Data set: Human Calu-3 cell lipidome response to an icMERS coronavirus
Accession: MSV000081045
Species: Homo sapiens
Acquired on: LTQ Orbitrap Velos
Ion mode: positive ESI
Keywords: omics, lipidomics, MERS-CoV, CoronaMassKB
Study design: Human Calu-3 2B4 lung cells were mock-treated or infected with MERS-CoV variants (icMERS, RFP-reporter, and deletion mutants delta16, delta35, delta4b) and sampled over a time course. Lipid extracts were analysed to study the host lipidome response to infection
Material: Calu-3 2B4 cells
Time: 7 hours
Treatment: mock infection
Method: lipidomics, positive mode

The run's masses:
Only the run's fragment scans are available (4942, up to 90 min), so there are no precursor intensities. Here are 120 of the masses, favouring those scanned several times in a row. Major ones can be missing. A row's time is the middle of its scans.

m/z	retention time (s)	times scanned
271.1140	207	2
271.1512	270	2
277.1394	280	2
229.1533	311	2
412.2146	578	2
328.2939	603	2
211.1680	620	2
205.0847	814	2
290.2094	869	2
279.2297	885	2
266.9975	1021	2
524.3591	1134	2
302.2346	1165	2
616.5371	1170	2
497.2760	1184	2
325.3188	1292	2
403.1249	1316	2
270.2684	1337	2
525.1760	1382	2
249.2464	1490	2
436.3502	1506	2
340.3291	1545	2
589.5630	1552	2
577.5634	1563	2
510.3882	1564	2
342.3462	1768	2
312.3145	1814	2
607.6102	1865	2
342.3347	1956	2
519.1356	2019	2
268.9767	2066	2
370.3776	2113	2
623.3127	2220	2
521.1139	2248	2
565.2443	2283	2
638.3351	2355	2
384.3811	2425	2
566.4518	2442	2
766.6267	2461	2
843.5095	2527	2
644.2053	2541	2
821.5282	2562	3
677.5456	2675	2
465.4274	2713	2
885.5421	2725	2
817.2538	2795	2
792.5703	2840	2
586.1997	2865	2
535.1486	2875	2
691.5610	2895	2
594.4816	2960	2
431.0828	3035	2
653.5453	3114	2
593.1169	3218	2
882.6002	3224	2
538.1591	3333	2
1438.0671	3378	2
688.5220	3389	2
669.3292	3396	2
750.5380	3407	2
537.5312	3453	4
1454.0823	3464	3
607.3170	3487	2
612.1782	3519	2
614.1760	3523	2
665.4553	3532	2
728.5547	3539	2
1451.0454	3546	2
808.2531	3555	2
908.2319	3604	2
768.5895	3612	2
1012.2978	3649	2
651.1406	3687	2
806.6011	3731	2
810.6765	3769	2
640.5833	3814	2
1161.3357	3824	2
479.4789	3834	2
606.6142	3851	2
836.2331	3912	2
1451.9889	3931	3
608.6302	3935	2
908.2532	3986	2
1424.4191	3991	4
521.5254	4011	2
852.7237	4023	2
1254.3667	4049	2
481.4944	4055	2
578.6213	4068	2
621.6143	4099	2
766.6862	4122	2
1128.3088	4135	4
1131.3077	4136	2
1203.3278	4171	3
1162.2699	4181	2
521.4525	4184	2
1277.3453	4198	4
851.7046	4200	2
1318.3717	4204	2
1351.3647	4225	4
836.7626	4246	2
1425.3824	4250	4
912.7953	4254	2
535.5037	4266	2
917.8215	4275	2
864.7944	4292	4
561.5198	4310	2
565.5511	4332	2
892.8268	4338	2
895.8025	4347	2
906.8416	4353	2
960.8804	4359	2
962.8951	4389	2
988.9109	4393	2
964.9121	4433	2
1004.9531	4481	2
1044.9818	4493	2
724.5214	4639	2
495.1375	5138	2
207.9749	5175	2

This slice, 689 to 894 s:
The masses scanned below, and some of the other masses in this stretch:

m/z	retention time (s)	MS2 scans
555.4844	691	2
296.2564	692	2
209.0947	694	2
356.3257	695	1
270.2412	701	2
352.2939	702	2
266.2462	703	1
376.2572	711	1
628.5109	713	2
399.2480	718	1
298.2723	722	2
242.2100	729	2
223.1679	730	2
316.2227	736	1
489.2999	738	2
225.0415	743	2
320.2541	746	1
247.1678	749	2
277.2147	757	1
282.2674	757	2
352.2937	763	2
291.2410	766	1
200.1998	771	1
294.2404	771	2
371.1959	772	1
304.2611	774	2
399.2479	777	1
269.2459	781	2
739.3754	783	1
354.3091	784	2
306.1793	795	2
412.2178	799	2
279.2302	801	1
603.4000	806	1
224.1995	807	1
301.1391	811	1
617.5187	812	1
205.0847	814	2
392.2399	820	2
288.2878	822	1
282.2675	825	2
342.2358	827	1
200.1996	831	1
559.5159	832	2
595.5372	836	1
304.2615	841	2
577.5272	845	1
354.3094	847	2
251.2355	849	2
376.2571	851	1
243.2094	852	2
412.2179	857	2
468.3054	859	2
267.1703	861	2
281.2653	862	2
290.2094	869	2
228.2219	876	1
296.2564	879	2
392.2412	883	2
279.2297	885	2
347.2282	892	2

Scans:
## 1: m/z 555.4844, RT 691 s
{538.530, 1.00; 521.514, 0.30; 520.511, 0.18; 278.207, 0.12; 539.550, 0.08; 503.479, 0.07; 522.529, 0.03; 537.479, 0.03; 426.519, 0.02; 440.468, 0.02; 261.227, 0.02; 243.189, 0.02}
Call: Best ion formula, uncertain: C36H63N2O2+. This scan alone may not settle the call. Much of the strong signal is not assigned to this ion.

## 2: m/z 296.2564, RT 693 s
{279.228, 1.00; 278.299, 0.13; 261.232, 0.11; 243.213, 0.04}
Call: Best ion formula, uncertain: C18H34NO2+.

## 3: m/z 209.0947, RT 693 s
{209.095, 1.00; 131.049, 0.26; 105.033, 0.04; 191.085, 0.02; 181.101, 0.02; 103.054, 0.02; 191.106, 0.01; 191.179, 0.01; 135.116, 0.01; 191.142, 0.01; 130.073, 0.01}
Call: Likely Chalcone, O=C(C=Cc1ccccc1)c1ccccc1 (C15H12O, [M+H]+). Class: Linear 1,3-diarylpropanoids.
Structure candidates for C15H12O [M+H]+, most likely first: Chalcone, O=C(C=Cc1ccccc1)c1ccccc1: 88%; other: 12%
Fragment ions: 103.054 C8H7+ (*C=Cc1ccccc1); 105.033 C7H5O+ benzoyl; 131.049 C9H7O+; 181.101 C14H13+; 191.085 C15H11+; 209.095 precursor

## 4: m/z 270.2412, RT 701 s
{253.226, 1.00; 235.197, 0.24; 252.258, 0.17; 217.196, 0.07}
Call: The ion is C16H32NO2+. This scan alone may not settle the call. Much of the strong signal is not assigned to this ion.

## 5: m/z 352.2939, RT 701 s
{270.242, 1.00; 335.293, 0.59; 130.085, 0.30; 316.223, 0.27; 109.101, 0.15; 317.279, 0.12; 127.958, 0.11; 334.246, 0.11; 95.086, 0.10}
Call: Best ion formula, uncertain: C20H38N3O2+. This scan alone may not settle the call.
Fragment ions: 95.086 C7H11+; 109.101 C8H13+; 130.085 C6H12NO2+; 270.242 C16H32NO2+; 335.293 C20H37N3O+•

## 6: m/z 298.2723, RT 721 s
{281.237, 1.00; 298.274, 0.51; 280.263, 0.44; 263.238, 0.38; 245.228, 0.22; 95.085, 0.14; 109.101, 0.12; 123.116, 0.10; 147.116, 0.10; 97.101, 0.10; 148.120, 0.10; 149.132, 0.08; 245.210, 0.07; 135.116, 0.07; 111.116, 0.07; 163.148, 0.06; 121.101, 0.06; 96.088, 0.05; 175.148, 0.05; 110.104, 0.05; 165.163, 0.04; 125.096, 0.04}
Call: The ion is C18H36NO2+.

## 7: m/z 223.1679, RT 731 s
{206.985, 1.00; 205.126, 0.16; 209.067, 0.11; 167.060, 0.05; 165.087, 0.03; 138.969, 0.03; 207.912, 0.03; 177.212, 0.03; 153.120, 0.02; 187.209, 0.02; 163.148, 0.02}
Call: Likely siloxane background ion. This scan alone may not settle the call.

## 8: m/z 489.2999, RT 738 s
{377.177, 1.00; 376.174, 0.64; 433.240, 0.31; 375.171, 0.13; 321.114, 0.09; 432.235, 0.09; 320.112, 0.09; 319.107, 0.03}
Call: Best ion formula, uncertain: C29H44O4P+. The selected precursor is its M+2 isotope peak.

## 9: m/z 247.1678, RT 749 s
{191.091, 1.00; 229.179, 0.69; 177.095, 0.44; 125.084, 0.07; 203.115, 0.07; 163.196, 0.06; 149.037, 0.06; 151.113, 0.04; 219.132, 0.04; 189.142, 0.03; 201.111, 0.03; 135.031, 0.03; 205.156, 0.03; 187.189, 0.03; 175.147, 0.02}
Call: The ion is C16H23O2+. This scan alone may not settle the call. Much of the strong signal is not assigned to this ion.

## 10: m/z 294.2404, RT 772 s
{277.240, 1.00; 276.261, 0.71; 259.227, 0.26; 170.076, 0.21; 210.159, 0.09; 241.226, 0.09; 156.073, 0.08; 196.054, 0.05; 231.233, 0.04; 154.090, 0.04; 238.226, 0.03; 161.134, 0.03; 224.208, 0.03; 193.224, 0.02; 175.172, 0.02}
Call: Best ion formula, uncertain: C18H32NO2+. Much of the strong signal is not assigned to this ion.

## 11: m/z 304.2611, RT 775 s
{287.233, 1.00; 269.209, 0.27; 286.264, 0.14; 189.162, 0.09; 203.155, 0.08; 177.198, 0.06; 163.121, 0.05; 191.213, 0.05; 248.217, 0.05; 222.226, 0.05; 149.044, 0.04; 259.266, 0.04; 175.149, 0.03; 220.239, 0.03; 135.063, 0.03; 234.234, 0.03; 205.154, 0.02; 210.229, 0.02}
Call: Best ion formula, uncertain: C20H34NO+.

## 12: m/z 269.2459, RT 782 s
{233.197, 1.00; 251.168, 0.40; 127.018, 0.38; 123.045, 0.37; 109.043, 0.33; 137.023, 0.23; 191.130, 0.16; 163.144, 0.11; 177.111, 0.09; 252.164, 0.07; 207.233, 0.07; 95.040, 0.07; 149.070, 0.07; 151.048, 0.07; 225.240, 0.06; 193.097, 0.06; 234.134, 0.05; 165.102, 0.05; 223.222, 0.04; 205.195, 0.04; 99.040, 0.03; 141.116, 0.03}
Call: The ion is C17H33O2+. This scan alone may not settle the call. Much of the strong signal is not assigned to this ion.

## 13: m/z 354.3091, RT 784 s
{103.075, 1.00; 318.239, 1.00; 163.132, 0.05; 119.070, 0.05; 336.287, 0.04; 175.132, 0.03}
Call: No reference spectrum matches. Formula: undetermined. Small ions: 103.075 C5H11O2+.

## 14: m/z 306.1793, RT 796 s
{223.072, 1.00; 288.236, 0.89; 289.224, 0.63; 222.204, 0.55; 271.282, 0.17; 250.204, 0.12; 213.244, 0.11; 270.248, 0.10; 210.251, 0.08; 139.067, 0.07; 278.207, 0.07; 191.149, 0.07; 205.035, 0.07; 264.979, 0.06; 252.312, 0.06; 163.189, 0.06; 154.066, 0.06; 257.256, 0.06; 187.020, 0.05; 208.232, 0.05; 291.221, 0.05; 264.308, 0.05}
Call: Best ion formula, uncertain: C16H24N3O3+. This scan alone may not settle the call.

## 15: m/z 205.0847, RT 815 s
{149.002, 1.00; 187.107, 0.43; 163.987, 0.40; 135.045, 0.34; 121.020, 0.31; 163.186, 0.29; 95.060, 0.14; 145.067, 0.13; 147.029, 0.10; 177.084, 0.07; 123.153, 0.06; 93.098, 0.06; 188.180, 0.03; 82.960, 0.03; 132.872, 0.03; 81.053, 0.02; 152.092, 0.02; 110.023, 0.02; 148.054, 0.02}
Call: The ion is C12H13O3+. This scan alone may not settle the call. Much of the strong signal is not assigned to this ion.

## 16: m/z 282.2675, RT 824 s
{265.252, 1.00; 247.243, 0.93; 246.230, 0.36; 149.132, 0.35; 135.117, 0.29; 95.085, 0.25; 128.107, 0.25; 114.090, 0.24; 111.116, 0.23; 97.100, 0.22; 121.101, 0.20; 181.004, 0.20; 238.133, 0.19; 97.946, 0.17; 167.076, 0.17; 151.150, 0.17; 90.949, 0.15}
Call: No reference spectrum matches. Formula: undetermined.

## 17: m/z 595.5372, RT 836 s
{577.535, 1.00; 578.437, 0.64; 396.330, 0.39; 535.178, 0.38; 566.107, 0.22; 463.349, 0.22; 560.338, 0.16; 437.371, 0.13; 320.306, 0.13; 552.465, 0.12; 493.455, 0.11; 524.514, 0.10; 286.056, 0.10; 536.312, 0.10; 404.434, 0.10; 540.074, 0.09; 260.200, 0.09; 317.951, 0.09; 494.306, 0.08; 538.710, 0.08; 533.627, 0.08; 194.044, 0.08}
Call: Best ion formula, uncertain: C36H71N2O4+.

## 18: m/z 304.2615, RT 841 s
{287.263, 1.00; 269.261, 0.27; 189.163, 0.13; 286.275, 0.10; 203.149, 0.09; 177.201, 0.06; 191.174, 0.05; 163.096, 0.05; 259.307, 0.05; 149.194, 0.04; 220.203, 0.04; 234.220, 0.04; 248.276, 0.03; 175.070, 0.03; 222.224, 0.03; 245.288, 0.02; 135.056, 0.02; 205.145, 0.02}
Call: Best ion formula, uncertain: C20H34NO+.

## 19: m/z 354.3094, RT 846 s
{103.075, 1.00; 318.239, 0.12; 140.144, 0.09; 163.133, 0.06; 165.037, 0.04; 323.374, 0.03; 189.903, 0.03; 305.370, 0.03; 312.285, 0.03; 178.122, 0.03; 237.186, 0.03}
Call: Likely siloxane background ion. This scan alone may not settle the call.

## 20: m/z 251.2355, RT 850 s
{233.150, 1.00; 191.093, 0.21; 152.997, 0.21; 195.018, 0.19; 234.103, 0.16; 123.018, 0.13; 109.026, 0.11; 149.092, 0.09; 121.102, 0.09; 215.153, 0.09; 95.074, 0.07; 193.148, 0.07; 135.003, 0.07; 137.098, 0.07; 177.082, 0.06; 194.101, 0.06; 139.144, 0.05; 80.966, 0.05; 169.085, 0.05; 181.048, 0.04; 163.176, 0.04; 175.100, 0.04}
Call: The ion is C17H31O+. This scan alone may not settle the call. Much of the strong signal is not assigned to this ion.

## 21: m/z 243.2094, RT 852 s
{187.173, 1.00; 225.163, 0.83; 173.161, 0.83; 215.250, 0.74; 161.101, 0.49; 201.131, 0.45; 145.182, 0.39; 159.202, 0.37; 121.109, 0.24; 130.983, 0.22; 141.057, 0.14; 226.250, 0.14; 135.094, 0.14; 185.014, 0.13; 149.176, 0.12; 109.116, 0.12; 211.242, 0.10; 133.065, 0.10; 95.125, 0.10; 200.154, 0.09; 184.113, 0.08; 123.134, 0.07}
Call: The ion is C18H27+. This scan alone may not settle the call. Much of the strong signal is not assigned to this ion.

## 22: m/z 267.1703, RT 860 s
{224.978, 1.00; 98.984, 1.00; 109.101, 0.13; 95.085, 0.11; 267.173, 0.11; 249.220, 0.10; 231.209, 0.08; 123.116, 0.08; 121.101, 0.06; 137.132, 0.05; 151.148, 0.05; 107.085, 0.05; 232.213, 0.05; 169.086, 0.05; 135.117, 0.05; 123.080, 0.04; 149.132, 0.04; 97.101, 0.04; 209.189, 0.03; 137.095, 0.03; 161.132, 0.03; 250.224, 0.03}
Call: The ion is C12H28O4P+.
Fragment ions: 95.085 C7H11+; 98.984 H4O4P+; 107.085 C8H11+; 109.101 C8H13+; 121.101 C9H13+; 123.116 C9H15+; 135.117 C10H15+; 137.132 C10H17+; 151.148 C11H19+; 267.173 precursor

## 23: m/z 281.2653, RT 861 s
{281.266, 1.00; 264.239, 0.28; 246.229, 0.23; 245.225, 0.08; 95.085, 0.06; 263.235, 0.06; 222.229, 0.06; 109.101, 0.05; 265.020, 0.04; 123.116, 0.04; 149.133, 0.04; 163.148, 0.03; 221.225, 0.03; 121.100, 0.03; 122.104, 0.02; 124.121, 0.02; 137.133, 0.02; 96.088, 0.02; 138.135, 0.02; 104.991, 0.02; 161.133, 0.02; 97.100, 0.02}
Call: The ion is C18H34NO+. The selected precursor is its M+1 isotope peak.

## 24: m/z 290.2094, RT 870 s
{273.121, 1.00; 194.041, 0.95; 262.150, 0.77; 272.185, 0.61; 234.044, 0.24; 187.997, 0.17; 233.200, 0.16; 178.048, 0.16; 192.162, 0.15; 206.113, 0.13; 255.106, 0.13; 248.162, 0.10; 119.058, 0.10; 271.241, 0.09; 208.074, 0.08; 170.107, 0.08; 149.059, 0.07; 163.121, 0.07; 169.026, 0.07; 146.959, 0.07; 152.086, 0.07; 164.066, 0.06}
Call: Best ion formula, uncertain: C18H28NO2+. Much of the strong signal is not assigned to this ion.

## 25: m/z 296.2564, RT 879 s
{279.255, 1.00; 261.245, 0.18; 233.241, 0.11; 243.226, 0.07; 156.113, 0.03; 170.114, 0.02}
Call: The ion is C18H34NO2+. This scan alone may not settle the call.
Fragment ions: 261.245 C18H31N+•

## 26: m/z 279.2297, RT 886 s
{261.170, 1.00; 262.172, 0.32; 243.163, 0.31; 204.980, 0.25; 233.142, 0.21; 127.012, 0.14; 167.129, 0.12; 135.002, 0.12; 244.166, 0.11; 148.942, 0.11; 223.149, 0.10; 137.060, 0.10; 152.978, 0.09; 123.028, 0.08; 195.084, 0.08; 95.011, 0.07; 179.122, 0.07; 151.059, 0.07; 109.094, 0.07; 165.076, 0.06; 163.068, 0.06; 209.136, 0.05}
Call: The ion is C18H31O2+. This scan alone may not settle the call. Much of the strong signal is not assigned to this ion.

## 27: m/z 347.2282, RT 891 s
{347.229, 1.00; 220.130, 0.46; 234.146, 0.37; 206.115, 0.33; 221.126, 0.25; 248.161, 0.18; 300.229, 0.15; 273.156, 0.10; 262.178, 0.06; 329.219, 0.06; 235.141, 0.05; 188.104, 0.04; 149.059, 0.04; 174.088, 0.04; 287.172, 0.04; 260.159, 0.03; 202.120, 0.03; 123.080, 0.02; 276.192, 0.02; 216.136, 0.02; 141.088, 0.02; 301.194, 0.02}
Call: Best ion formula, uncertain: C18H32N2NaO3+.
Fragment ions: 123.080 C8H11O+; 141.088 C6H14NaO2+; 149.059 C9H9O2+; 174.088 C9H13NNaO+; 188.104 C10H15NNaO+; 202.120 C11H17NNaO+; 206.115 C10H17NNaO2+; 220.130 C11H19NNaO2+; 221.126 C10H18N2NaO2+; 234.146 C12H21NNaO2+; 235.141 C11H20N2NaO2+; 248.161 C13H23NNaO2+; 262.178 C14H25NNaO2+; 273.156 C14H22N2NaO2+; 276.192 C15H27NNaO2+; 287.172 C15H24N2NaO2+; 329.219 C18H30N2NaO2+; 347.229 precursor

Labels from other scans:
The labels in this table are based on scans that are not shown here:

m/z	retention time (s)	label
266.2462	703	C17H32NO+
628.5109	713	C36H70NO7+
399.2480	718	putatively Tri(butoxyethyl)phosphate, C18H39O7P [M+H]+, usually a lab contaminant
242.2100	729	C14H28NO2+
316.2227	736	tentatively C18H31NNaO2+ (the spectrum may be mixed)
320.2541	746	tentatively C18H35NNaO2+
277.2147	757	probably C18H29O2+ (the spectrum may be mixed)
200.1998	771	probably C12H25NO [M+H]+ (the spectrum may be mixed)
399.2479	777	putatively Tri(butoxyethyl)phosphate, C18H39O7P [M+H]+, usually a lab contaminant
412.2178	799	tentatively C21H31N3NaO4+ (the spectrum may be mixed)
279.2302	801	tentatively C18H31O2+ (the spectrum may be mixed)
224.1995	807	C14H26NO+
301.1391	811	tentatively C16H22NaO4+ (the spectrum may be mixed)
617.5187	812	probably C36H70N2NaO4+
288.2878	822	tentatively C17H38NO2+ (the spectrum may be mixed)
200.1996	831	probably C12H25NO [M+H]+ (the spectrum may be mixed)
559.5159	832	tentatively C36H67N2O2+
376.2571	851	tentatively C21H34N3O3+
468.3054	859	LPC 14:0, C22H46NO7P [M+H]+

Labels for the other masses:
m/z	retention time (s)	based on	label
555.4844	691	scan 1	tentatively C36H63N2O2+ (the spectrum may be mixed)
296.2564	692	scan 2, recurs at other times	tentatively C18H34NO2+ (perhaps background, or a peak's tail)
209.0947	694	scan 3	likely Chalcone, C15H12O [M+H]+
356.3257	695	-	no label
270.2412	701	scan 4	probably C16H32NO2+ (the spectrum may be mixed)
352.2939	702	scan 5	tentatively C20H38N3O2+
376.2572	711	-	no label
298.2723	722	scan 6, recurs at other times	probably C18H36NO2+ (perhaps background, or a peak's tail)
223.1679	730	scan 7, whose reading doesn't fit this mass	no label
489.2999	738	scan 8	perhaps an isotope peak of C29H44O4P+
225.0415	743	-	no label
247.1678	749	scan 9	probably C16H23O2+ (the spectrum may be mixed)
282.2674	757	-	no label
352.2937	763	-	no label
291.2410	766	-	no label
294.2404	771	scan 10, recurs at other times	tentatively C18H32NO2+ (the spectrum may be mixed) (perhaps background, or a peak's tail)
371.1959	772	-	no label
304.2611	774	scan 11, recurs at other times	tentatively C20H34NO+ (perhaps background, or a peak's tail)
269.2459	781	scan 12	probably C17H33O2+ (the spectrum may be mixed)
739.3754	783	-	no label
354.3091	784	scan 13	no label
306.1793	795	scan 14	tentatively C16H24N3O3+
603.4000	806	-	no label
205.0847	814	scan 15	probably C12H13O3+ (the spectrum may be mixed)
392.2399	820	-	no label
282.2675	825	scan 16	no label
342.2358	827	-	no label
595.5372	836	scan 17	tentatively C36H71N2O4+
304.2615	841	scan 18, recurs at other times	tentatively C20H34NO+ (perhaps background, or a peak's tail)
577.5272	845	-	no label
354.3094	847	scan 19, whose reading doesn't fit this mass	no label
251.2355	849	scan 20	probably C17H31O+ (the spectrum may be mixed)
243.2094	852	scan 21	probably C18H27+ (the spectrum may be mixed)
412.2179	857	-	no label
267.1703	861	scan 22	C12H28O4P+
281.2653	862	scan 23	perhaps an isotope peak of C18H34NO+
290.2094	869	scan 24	tentatively C18H28NO2+ (the spectrum may be mixed)
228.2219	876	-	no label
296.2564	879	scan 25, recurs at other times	probably C18H34NO2+ (perhaps background, or a peak's tail)
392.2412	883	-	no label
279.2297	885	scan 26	probably C18H31O2+ (the spectrum may be mixed)
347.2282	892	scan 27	tentatively C18H32N2NaO3+